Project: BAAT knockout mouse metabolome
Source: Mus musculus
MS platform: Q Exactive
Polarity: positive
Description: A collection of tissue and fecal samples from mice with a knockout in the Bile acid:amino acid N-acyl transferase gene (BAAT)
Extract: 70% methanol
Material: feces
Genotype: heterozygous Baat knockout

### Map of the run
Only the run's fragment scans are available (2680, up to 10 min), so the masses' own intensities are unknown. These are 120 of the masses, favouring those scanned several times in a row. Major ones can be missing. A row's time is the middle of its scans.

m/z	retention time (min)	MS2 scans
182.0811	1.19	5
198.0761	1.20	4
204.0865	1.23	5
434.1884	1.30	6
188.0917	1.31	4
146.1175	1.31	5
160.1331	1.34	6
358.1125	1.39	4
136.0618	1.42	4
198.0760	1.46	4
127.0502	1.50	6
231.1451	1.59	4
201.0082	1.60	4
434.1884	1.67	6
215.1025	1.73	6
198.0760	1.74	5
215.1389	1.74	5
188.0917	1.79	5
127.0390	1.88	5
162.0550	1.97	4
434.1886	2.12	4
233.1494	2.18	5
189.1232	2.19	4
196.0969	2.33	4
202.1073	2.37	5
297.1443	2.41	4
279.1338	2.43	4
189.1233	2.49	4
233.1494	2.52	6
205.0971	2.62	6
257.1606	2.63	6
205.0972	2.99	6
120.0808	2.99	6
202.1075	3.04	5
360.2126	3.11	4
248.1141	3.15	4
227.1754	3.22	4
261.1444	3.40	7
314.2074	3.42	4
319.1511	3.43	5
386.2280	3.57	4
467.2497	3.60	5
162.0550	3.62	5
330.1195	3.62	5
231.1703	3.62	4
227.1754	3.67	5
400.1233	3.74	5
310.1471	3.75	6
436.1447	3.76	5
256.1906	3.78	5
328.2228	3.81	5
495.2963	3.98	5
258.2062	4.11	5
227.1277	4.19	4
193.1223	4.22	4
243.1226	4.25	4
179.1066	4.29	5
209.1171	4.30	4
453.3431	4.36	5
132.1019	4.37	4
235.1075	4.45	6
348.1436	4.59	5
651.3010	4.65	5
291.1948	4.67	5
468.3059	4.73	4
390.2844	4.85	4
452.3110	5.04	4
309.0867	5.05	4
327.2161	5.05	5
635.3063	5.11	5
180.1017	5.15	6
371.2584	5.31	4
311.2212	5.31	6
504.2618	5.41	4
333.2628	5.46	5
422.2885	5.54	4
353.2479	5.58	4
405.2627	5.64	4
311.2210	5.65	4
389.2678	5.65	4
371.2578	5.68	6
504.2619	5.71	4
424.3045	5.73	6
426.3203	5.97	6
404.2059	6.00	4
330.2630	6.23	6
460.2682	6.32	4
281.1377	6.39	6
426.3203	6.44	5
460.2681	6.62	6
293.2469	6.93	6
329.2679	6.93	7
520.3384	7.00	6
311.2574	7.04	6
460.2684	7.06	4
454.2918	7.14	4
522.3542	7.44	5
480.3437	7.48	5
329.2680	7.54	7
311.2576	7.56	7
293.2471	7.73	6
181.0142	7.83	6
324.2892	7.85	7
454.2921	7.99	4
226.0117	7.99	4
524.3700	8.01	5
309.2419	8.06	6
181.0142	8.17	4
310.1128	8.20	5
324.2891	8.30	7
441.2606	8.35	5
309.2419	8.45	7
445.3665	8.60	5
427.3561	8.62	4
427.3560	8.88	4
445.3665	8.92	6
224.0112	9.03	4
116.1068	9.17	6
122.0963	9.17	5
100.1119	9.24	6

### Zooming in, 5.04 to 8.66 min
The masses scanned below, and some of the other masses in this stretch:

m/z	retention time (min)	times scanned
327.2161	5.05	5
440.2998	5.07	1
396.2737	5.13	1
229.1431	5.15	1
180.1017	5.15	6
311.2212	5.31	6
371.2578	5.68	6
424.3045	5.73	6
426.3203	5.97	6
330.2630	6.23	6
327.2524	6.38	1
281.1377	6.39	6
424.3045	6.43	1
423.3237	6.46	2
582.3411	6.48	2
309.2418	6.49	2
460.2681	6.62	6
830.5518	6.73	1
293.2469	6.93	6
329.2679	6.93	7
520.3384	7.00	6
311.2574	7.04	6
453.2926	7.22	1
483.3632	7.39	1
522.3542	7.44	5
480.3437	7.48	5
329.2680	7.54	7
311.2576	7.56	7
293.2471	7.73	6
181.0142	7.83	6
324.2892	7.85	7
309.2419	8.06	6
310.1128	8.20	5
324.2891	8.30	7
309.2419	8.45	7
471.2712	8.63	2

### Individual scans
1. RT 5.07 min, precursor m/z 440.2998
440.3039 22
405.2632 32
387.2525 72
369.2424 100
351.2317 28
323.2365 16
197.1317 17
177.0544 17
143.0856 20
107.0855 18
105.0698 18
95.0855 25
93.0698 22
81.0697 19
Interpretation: Ion C24H42NO6+, likely [M+NH4]+ of C24H38O6; structure open. Class: Steroids and steroid derivatives.
Structure candidates for C24H38O6 [M+NH4]+, most likely first:
  CC(CCC(=O)O)C1CCC2C3C(O)CC4CC(O)CCC4(C)C3C(=O)C(O)C12C: 0.10
  CC(CCC(=O)O)C1CCC2C3C(O)CC4CC(O)CCC4(C)C3CC(=O)OC12C: 0.04
  CC(CCC(=O)O)C1CCC2C3C(=O)C(O)C4CC(O)CCC4(C)C3CC(O)C12C: 0.04
  something else: 0.82
Fragment ions:
  440.3039: C24H42NO6+ precursor
  405.2632: C24H37O5+ (H2O + NH3 lost)
  387.2525: C24H35O4+ (2 H2O + NH3 lost)
  369.2424: C24H33O3+
  351.2317: C24H31O2+
  323.2365: C23H31O+
  197.1317: C15H17+
  177.0544: C10H9O3+
  143.0856: C11H11+
  107.0855: C8H11+
  105.0698: C8H9+
  95.0855: C7H11+
  93.0698: C7H9+
  81.0697: C6H9+

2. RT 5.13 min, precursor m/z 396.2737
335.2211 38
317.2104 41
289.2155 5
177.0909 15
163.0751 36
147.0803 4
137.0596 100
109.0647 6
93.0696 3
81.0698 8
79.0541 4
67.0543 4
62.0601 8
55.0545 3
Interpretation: Composition C22H38NO5+; not identified further.
Fragment ions:
  335.2211: C20H31O4+ (C2H7NO lost)
  317.2104: C20H29O3+
  289.2155: C19H29O2+
  177.0909: C11H13O2+
  163.0751: C10H11O2+
  137.0596: C8H9O2+
  109.0647: C7H9O+
  81.0698: C6H9+
  62.0601: C2H8NO+

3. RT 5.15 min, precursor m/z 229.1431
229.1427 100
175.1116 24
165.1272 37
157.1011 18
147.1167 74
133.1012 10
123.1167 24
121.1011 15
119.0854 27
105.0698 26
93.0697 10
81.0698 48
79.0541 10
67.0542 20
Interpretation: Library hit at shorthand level: FA 12:2;O2 | C12H20O4 | [M+H]+.
Fragment ions:
  229.1427: C12H21O4+ precursor
  175.1116: C12H15O+ (3 H2O lost)
  165.1272: C11H17O+ (CH2O2 + H2O lost)
  157.1011: C12H13+
  147.1167: C11H15+
  133.1012: C10H13+
  123.1167: C9H15+
  121.1011: C9H13+
  119.0854: C9H11+
  105.0698: C8H9+
  93.0697: C7H9+
  81.0698: C6H9+
  79.0541: C6H7+
  67.0542: C5H7+

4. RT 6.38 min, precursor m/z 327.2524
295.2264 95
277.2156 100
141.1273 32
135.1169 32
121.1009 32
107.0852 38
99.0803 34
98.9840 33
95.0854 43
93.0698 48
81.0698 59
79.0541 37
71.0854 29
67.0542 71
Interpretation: Ion C19H35O4+, likely [M+H]+ of C19H34O4; structure open.
Structure candidates for C19H34O4 [M+H]+, most likely first:
  CCCCCC(=O)CCCC(=O)CCCCCCCC(=O)OC (in silico): 0.12
  something else: 0.88
Fragment ions:
  295.2264: C18H31O3+ (CH4O lost)
  277.2156: C18H29O2+
  141.1273: C9H17O+
  135.1169: C10H15+
  121.1009: C9H13+
  107.0852: C8H11+
  99.0803: C6H11O+
  95.0854: C7H11+
  93.0698: C7H9+
  81.0698: C6H9+
  79.0541: C6H7+
  71.0854: C5H11+
  67.0542: C5H7+

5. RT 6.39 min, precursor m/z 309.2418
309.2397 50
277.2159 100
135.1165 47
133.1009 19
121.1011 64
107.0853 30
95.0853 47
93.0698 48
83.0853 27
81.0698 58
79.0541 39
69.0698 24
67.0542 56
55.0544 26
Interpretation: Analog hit: FA 18:2;O | [M+H]+ | delta +12.0000 | +C. So [M+H]+ of C19H32O3. The scaffold is a hypothesis.
Fragment ions:
  309.2397: C19H33O3+ precursor
  135.1165: C10H15+
  133.1009: C10H13+
  121.1011: C9H13+
  107.0853: C8H11+
  95.0853: C7H11+
  93.0698: C7H9+
  83.0853: C6H11+
  81.0698: C6H9+
  79.0541: C6H7+
  69.0698: C5H9+
  67.0542: C5H7+
  55.0544: C4H7+

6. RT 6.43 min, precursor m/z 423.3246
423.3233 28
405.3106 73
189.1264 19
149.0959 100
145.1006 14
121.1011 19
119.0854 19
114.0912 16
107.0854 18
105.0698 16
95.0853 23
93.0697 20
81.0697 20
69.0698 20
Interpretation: Composition C29H43O2+; not identified further. Another ion of the same compound would help confirm this.
Fragment ions:
  423.3233: C29H43O2+ precursor
  189.1264: C13H17O+
  149.0959: C10H13O+
  145.1006: C11H13+
  121.1011: C9H13+
  119.0854: C9H11+
  107.0854: C8H11+
  105.0698: C8H9+
  95.0853: C7H11+
  93.0697: C7H9+
  81.0697: C6H9+
  69.0698: C5H9+

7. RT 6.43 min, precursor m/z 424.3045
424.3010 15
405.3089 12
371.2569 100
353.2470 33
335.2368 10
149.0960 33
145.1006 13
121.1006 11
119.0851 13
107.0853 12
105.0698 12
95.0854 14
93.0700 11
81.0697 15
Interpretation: Ion C24H42NO5+, likely [M+NH4]+ of C24H38O5; structure open.
Structure candidates for C24H38O5 [M+NH4]+, most likely first:
  3-alpha-7-beta-12-keto, CC(CCC(=O)O)C1CCC2C3C(O)CC4CC(O)CCC4(C)C3CC(=O)C12C: 0.17
  something else: 0.83
Fragment ions:
  424.3010: C24H42NO5+ precursor
  371.2569: C24H35O3+ (2 H2O + NH3 lost)
  353.2470: C24H33O2+
  335.2368: C24H31O+
  149.0960: C10H13O+
  145.1006: C11H13+
  121.1006: C9H13+
  119.0851: C9H11+
  107.0853: C8H11+
  105.0698: C8H9+
  95.0854: C7H11+
  93.0700: C7H9+
  81.0697: C6H9+

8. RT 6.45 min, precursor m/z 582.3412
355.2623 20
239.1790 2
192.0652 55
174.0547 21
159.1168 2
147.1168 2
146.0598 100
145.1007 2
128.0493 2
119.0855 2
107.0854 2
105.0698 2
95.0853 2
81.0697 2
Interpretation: Ion C34H48NO7+, likely [M+H]+ of C34H47NO7; structure open. Class: Steroids and steroid derivatives.
Structure candidates for C34H47NO7 [M+H]+, most likely first:
  CC(CCC(=O)O)C1CCC2C3C(O)CC4CC(OC(=O)CC5C(=O)Nc6ccccc65)CCC4(C)C3CC(O)C12C (in silico): 0.17
  something else: 0.83
Fragment ions:
  355.2623: C24H35O2+
  192.0652: C10H10NO3+
  174.0547: C10H8NO2+
  146.0598: C9H8NO+

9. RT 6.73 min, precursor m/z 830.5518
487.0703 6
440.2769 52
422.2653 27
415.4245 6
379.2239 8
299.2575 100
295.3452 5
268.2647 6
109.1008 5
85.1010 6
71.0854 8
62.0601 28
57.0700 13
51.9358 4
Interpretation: Low-mass fragments fit 109.1008 C8H13+, 85.1010 C6H13+, 71.0854 C5H11+, 62.0601 C2H8NO+, 57.0700 C4H9+.

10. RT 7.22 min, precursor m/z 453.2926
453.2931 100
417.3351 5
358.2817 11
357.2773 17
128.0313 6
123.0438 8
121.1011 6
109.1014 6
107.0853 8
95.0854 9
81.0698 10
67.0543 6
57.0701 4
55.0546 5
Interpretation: Ion C22H42N2NaO6+, likely [M+Na]+ of C22H42N2O6; structure open. Class: Carboxylic acids and derivatives. Another ion of the same compound would help confirm this.
Fragment ions:
  453.2931: C22H42N2NaO6+ precursor
  128.0313: C3H7NNaO3+
  123.0438: C7H7O2+
  121.1011: C9H13+
  109.1014: C8H13+
  107.0853: C8H11+
  95.0854: C7H11+
  81.0698: C6H9+
  67.0543: C5H7+
  57.0701: C4H9+
  55.0546: C4H7+

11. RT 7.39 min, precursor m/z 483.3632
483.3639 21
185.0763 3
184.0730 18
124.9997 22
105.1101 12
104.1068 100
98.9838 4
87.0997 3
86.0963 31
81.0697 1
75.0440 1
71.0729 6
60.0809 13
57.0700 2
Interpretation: A weak lead: LPC O-16:0, C24H52NO6P, [M+H]+. The selected precursor is its M+1 isotope peak.

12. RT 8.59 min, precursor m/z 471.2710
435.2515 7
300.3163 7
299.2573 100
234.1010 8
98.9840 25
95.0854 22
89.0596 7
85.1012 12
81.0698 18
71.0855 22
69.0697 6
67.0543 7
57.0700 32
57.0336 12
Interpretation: Probably LPG 15:0, C21H43O9P, as [M+H]+.
Fragment ions:
  435.2515: C21H40O7P+ (2 H2O lost)
  299.2573: C18H35O3+
  98.9840: H4O4P+
  95.0854: C7H11+
  89.0596: C4H9O2+
  85.1012: C6H13+
  81.0698: C6H9+
  71.0855: C5H11+
  69.0697: C5H9+
  67.0543: C5H7+
  57.0700: C4H9+
  57.0336: C3H5O+

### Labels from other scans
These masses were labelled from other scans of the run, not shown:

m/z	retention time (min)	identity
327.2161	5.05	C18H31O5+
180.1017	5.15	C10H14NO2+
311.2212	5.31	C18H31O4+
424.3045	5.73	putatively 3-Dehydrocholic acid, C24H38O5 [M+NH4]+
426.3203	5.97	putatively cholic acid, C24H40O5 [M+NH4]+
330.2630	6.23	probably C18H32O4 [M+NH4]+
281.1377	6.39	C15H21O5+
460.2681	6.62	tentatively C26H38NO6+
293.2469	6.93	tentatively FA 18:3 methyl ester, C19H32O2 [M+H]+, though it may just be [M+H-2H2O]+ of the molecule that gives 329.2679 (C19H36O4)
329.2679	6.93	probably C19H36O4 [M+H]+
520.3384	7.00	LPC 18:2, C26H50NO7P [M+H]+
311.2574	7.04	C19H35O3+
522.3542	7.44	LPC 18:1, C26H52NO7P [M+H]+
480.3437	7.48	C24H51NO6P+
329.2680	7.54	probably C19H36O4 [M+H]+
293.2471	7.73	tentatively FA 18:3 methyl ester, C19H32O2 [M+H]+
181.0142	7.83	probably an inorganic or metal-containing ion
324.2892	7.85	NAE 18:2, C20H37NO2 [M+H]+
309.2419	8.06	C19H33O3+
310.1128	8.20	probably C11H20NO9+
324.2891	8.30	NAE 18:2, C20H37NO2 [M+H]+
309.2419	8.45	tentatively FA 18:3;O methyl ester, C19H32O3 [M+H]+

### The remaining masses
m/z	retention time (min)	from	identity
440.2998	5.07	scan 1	probably C24H38O6 [M+NH4]+
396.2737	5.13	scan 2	C22H38NO5+
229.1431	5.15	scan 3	putatively FA 12:2;O2, C12H20O4 [M+H]+
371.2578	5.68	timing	probably [M+H-2H2O]+ of the molecule that gives 424.3045 (putatively 3-Dehydrocholic acid)
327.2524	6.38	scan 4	probably C19H34O4 [M+H]+
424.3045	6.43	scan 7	probably C24H38O5 [M+NH4]+
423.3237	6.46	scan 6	probably C29H43O2+
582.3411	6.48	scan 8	probably C34H47NO7 [M+H]+
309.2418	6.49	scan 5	probably C19H32O3 [M+H]+
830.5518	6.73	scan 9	not assigned
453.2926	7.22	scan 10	probably C22H42N2O6 [M+Na]+
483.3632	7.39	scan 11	perhaps an isotope peak of C24H53NO6P+
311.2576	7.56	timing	probably [M+H-H2O]+ of the molecule that gives 329.2680 (C19H36O4)
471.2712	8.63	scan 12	likely LPG 15:0, C21H43O9P [M+H]+

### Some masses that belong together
- At 5.73 min, 2 masses probably come from one molecule, putatively 3-Dehydrocholic acid (C24H38O5): 424.3045 [M+NH4]+ and 371.2578 [M+H-2H2O]+.
- At 7.54 min, 2 masses probably come from one molecule, C19H36O4: 329.2680 [M+H]+ and 311.2576 [M+H-H2O]+.